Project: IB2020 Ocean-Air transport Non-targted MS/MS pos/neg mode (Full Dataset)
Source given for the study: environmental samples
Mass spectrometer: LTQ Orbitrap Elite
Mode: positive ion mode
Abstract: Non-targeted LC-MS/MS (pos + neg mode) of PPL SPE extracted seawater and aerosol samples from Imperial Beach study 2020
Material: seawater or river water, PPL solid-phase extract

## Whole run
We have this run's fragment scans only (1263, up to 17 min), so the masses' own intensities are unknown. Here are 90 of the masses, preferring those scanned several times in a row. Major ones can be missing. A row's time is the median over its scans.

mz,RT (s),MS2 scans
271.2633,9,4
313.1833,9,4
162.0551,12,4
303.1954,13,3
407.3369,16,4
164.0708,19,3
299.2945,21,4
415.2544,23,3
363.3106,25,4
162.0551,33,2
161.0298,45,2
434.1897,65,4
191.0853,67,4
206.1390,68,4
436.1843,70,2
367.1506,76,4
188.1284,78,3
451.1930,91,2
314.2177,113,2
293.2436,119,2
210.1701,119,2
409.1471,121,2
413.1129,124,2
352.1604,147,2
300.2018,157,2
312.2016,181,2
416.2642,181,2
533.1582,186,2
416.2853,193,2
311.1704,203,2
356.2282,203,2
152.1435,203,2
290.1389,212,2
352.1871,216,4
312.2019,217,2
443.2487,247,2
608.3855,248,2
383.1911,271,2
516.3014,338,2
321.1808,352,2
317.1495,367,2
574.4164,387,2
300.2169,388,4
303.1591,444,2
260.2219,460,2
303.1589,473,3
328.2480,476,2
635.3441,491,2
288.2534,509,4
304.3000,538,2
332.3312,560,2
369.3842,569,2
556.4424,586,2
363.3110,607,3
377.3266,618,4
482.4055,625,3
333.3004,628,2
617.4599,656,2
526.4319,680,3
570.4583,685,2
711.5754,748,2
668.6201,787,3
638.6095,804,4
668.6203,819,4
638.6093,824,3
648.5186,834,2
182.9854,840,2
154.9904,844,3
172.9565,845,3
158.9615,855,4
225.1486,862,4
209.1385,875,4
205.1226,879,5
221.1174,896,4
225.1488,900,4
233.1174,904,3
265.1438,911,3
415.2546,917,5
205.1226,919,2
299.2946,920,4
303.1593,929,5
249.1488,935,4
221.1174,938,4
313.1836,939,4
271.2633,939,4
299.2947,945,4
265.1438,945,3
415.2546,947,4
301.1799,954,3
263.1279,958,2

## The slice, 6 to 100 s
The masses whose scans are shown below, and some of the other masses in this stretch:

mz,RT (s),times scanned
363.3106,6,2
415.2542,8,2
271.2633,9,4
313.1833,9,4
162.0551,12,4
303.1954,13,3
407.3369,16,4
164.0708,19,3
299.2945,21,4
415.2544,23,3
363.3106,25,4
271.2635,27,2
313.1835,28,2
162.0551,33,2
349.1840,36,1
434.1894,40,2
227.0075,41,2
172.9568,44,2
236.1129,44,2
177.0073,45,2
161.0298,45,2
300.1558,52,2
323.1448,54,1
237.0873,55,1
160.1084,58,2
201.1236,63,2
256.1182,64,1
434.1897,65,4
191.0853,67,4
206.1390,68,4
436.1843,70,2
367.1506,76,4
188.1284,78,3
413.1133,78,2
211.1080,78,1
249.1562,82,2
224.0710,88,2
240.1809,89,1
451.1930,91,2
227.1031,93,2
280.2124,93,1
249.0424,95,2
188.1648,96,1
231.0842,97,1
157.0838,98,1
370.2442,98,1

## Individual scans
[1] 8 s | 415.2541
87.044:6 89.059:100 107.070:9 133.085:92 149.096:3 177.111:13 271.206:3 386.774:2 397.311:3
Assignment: [M+H]+ of C18H38O10; best candidate, uncertain: Nonaethylene glycol, OCCOCCOCCOCCOCCOCCOCCOCCOCCO. Confidence 0.58. Class: Organooxygen compounds.
Annotated peaks: 87.044 C4H7O2+; 89.059 C4H9O2+; 107.070 C4H11O3+; 133.085 C6H13O3+; 177.111 C8H17O4+
Chance of each structure for C18H38O10 [M+H]+: Nonaethylene glycol, OCCOCCOCCOCCOCCOCCOCCOCCOCCO (0.58); none of these (0.42)

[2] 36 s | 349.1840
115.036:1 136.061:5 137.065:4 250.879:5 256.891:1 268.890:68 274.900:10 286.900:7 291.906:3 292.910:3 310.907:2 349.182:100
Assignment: The ion is C14H30NaO8+. This ion alone may not settle the call.

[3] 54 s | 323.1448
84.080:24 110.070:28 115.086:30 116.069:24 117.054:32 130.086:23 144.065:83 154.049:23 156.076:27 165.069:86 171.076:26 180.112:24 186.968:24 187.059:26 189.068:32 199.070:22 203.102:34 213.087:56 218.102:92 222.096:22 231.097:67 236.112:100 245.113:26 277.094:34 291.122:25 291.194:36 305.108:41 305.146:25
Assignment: Low-mass fragments fit 171.076 C7H11N2O3+, 156.076 C6H10N3O2+, 144.065 C6H10NO3+, 130.086 C6H12NO2+, 117.054 C5H9O3+, 116.069 C5H10NO2+, 115.086 C5H11N2O+, 110.070 C5H8N3+, 84.080 C5H10N+.

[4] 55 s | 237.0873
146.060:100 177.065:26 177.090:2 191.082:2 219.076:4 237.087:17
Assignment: The ion is C11H13N2O4+. Confidence 0.99.
Annotated peaks: 146.060 C9H8NO+ loss of C2H5NO3; 177.065 C9H9N2O2+ loss of C2H4O2; 237.087 precursor
Chance of each structure for C11H12N2O4 [M+H]+: 3-(3-hydroxy-2-oxo-2,3-dihydro-1H-indol-3-yl)-alanine, NC(CC1(O)C(=O)Nc2ccccc21)C(=O)O (0.34); O=C(O)C(Cc1c[nH]c2ccc(O)cc12)NO (0.06); Formylkynurenine, NC(CC(=O)c1ccccc1NC=O)C(=O)O (0.04); none of these (0.56)

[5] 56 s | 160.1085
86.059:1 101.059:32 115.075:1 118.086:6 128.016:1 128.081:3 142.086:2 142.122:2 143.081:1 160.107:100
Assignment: Ion C6H14N3O2+, likely [M+H]+ of C6H13N3O2; structure open. Confidence 0.97.
Annotated peaks: 101.059 C5H9O2+ loss of CH5N3; 118.086 C5H12NO2+ loss of CH2N2; 128.081 C5H10N3O+ loss of CH4O; 160.107 precursor
Chance of each structure for C6H13N3O2 [M+H]+: Guanidinobutyric acid methyl ester, COC(=O)CCCNC(=N)N (0.37); delta-guanidinovaleric acid, N=C(N)NCCCCC(=O)O (0.07); none of these (0.56)

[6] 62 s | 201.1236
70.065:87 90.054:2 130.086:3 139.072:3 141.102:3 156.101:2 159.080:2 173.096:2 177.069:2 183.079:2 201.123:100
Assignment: The ion is C9H17N2O3+. Confidence 0.99.
Annotated peaks: 70.065 C4H8N+ loss of C5H9NO3; 201.123 precursor

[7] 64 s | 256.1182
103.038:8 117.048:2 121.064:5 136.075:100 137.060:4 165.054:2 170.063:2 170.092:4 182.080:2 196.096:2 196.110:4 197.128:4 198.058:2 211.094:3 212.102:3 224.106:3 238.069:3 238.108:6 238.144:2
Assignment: Ion C12H18NO5+, likely [M+H]+ of C12H17NO5; structure open. Confidence 0.93. Class: Carboxylic acids and derivatives.
Annotated peaks: 103.038 C4H7O3+ loss of C8H11NO2; 121.064 C8H9O+ loss of C4H9NO4; 136.075 C8H10NO+ loss of C4H8O4; 238.108 C12H16NO4+ loss of H2O
Chance of each structure for C12H17NO5 [M+H]+: NC(Cc1ccc(O)cc1)C(=O)OCC(O)CO (0.26); 1,2-dihydroxypropyl 2-amino-3-(3-hydroxyphenyl)propanoate, CC(O)C(O)OC(=O)C(N)Cc1cccc(O)c1 (0.04); NC(Cc1ccc(O)cc1)C(=O)OC(CO)CO (in silico) (0.04); none of these (0.66)

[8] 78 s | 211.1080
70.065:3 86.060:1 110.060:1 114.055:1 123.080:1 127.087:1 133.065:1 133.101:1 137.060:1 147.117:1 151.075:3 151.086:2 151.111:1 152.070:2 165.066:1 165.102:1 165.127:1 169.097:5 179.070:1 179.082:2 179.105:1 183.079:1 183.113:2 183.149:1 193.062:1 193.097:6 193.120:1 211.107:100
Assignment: Best ion formula, uncertain: C10H15N2O3+. Confidence 0.65.
Annotated peaks: 70.065 C4H8N+ loss of C6H7NO3; 86.060 C4H8NO+ loss of C6H7NO2; 110.060 C6H8NO+ loss of C4H7NO2; 114.055 C5H8NO2+ loss of C5H7NO; 123.080 C8H11O+ loss of C2H4N2O2; 127.087 C6H11N2O+ loss of C4H4O2; 133.065 C9H9O+ loss of CH6N2O2; 137.060 C8H9O2+ loss of C2H6N2O; 151.075 C9H11O2+ loss of CH4N2O; 151.086 C8H11N2O+ loss of C2H4O2; 152.070 C8H10NO2+ loss of C2H5NO; 165.066 C8H9N2O2+ loss of C2H6O; 165.102 C9H13N2O+ loss of CH2O2; 169.097 C8H13N2O2+ loss of C2H2O; 193.097 C10H13N2O2+ loss of H2O; 211.107 precursor

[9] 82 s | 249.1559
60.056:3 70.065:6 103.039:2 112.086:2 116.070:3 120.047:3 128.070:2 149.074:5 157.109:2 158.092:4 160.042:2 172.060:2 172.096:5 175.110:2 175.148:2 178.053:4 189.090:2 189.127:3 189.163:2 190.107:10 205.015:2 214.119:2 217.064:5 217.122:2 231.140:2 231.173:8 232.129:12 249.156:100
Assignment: Ion C9H21N4O4+, likely [M+H]+ of C9H20N4O4; structure open. Confidence 0.96. Class: Carboxylic acids and derivatives.
Annotated peaks: 70.065 C4H8N+ loss of C5H13N3O4; 103.039 C4H7O3+ loss of C5H14N4O; 112.086 C5H10N3+ loss of C4H11NO4; 116.070 C5H10NO2+ loss of C4H11N3O2; 128.070 C6H10NO2+ loss of C3H11N3O2; 158.092 C6H12N3O2+ loss of C3H9NO2; 172.096 C8H14NO3+ loss of CH7N3O; 190.107 C8H16NO4+ loss of CH5N3; 214.119 C9H16N3O3+ loss of H2O + NH3; 232.129 C9H18N3O4+ loss of NH3; 249.156 precursor

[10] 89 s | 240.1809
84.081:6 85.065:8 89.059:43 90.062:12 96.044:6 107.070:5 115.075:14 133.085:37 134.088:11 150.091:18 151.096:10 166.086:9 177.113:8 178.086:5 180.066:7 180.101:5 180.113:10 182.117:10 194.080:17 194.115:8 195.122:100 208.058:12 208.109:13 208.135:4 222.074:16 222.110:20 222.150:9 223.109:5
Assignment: Ion C10H26NO5+, likely [M+NH4]+ of C10H22O5; structure open. Confidence 0.88. Class: Organooxygen compounds. This scan alone may not settle the call.
Annotated peaks: 85.065 C5H9O+; 89.059 C4H9O2+; 107.070 C4H11O3+ loss of C6H15NO2; 115.075 C6H11O2+; 151.096 C6H15O4+ loss of C4H11NO; 195.122 C8H19O5+ loss of C2H7N
Chance of each structure for C10H22O5 [M+NH4]+: 3,6,9,12-Tetraoxatetradecan-1-ol, CCOCCOCCOCCOCCO (0.39); none of these (0.61)

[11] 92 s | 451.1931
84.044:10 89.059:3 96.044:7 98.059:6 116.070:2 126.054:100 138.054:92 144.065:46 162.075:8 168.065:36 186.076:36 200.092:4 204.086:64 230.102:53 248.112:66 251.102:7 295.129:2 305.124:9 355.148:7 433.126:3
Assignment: Best ion formula, uncertain: C18H31N2O11+. Confidence 0.69.
Annotated peaks: 84.044 C4H6NO+; 96.044 C5H6NO+; 98.059 C5H8NO+; 126.054 C6H8NO2+; 138.054 C7H8NO2+; 144.065 C6H10NO3+; 162.075 C6H12NO4+; 168.065 C8H10NO3+; 186.076 C8H12NO4+; 204.086 C8H14NO5+; 230.102 C10H16NO5+; 248.112 C10H18NO6+; 355.148 C16H23N2O7+

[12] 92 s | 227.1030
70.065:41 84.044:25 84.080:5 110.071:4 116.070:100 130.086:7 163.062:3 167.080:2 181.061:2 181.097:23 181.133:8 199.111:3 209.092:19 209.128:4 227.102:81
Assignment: Neutral formula C10H14N2O4 ([M+H]+); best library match PyroGlu-Pro, SMILES O=C1CCC(C(=O)N2CCCC2C(=O)O)N1. (Organic acids and derivatives > Carboxylic acids and derivatives).
Annotated peaks: 70.065 C4H8N+ pyrrolinium (proline/pyrrolidine immonium); 84.044 C4H6NO+ from *C1CCC(=O)N1; 84.080 C5H10N+ loss of C5H5NO4; 116.070 C5H10NO2+ loss of C5H5NO2; 181.097 C9H13N2O2+ loss of CH2O2; 209.092 C10H13N2O3+ loss of H2O; 227.102 precursor

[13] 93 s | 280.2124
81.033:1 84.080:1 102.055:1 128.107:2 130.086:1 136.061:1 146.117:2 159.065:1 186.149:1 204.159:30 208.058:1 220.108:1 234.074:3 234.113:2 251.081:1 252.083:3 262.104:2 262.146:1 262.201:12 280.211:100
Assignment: Ion C13H30NO5+, likely [M+H]+ of C13H29NO5; structure open. Confidence 0.80.
Annotated peaks: 128.107 C7H14NO+; 146.117 C7H16NO2+ loss of C6H14O3; 186.149 C10H20NO2+; 204.159 C10H22NO3+ loss of C3H8O2; 262.201 C13H28NO4+ loss of H2O; 280.211 precursor

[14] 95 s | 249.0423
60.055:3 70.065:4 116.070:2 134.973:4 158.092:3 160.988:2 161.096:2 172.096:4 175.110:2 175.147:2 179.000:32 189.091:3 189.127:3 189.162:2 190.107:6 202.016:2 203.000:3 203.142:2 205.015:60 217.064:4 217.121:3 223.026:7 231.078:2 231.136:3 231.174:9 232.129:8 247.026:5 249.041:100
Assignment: Likely iron adduct ion: FeC8H17O5+. Confidence 0.78.

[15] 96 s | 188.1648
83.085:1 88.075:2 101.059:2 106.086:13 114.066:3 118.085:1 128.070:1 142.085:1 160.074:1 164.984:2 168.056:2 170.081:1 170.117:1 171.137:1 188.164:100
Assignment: Ion C10H22NO2+, likely [M+H]+ of C10H21NO2; structure open. Confidence 0.97.
Annotated peaks: 83.085 C6H11+ loss of C4H11NO2; 88.075 C4H10NO+ loss of C6H12O; 101.059 C5H9O2+ loss of C5H13N; 106.086 C4H12NO2+ loss of C6H10; 118.085 C5H12NO2+ loss of C5H10; 171.137 C10H19O2+ loss of NH3; 188.164 precursor
Chance of each structure for C10H21NO2 [M+H]+: Cyclohexyldiethanolamine, OCCN(CCO)C1CCCCC1 (0.29); none of these (0.71)

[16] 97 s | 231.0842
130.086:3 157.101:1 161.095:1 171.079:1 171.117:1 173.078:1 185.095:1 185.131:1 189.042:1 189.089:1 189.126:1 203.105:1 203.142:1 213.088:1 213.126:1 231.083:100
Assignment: Best ion formula, uncertain: C8H16NaO6+. This scan alone may not settle the call.

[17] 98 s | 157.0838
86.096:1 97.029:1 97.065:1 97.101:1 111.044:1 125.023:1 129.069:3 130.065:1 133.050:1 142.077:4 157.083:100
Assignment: Low-mass fragments fit 111.044 C6H7O2+, 97.101 C7H13+, 97.029 C5H5O2+.

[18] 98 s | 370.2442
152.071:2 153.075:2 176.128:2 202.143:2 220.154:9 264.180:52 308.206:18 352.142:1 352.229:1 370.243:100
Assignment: [M+H]+ of C16H35NO8, probably OCCOCCOCCN(CCOCCO)CCOCCOCCO. Confidence 0.71.
Annotated peaks: 176.128 C8H18NO3+ loss of C8H18O5; 202.143 C10H20NO3+; 220.154 C10H22NO4+ loss of C6H14O4; 264.180 C12H26NO5+ from *CCN(CCOCCO)CCOCCOCCO; 308.206 C14H30NO6+ loss of C2H6O2; 370.243 precursor
Chance of each structure for C16H35NO8 [M+H]+: OCCOCCOCCN(CCOCCO)CCOCCOCCO (0.71); none of these (0.29)

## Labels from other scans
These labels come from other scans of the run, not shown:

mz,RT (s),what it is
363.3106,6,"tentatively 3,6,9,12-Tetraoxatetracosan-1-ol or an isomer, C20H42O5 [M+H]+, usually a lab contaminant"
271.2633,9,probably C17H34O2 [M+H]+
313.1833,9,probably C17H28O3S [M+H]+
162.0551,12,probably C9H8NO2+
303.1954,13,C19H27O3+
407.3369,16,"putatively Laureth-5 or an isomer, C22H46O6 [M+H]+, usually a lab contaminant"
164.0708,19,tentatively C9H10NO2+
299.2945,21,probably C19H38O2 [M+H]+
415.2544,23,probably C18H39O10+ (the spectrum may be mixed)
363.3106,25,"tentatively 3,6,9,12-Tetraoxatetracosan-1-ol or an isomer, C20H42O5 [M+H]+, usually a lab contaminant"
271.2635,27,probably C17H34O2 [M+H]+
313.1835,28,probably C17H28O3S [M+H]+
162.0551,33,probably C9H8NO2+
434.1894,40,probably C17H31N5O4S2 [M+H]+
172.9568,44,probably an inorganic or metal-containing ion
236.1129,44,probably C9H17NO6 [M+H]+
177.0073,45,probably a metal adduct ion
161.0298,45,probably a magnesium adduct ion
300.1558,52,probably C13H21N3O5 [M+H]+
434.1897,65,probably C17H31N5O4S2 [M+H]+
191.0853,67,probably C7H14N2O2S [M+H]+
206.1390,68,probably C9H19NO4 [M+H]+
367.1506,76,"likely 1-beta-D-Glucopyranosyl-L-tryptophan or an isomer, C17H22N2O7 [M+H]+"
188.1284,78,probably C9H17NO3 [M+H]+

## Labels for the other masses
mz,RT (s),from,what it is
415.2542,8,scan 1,"tentatively Nonaethylene glycol, C18H38O10 [M+H]+, usually a lab contaminant"
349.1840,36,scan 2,probably C14H30NaO8+
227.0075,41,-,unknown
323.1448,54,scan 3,unknown
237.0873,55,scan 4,C11H13N2O4+
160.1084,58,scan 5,probably C6H13N3O2 [M+H]+
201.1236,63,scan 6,C9H17N2O3+
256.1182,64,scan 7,probably C12H17NO5 [M+H]+
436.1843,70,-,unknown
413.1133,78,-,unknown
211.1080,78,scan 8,tentatively C10H15N2O3+
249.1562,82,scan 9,probably C9H20N4O4 [M+H]+
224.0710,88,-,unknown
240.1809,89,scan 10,probably C10H22O5 [M+NH4]+
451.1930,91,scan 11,tentatively C18H31N2O11+
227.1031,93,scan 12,"putatively PyroGlu-Pro, C10H14N2O4 [M+H]+"
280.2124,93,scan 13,probably C13H29NO5 [M+H]+
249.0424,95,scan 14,probably an iron adduct ion
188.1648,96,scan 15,probably C10H21NO2 [M+H]+
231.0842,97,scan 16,tentatively C8H16NaO6+
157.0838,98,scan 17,unknown
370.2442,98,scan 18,"likely OCCOCCOCCN(CCOCCO)CCOCCOCCO, C16H35NO8 [M+H]+, usually a lab contaminant"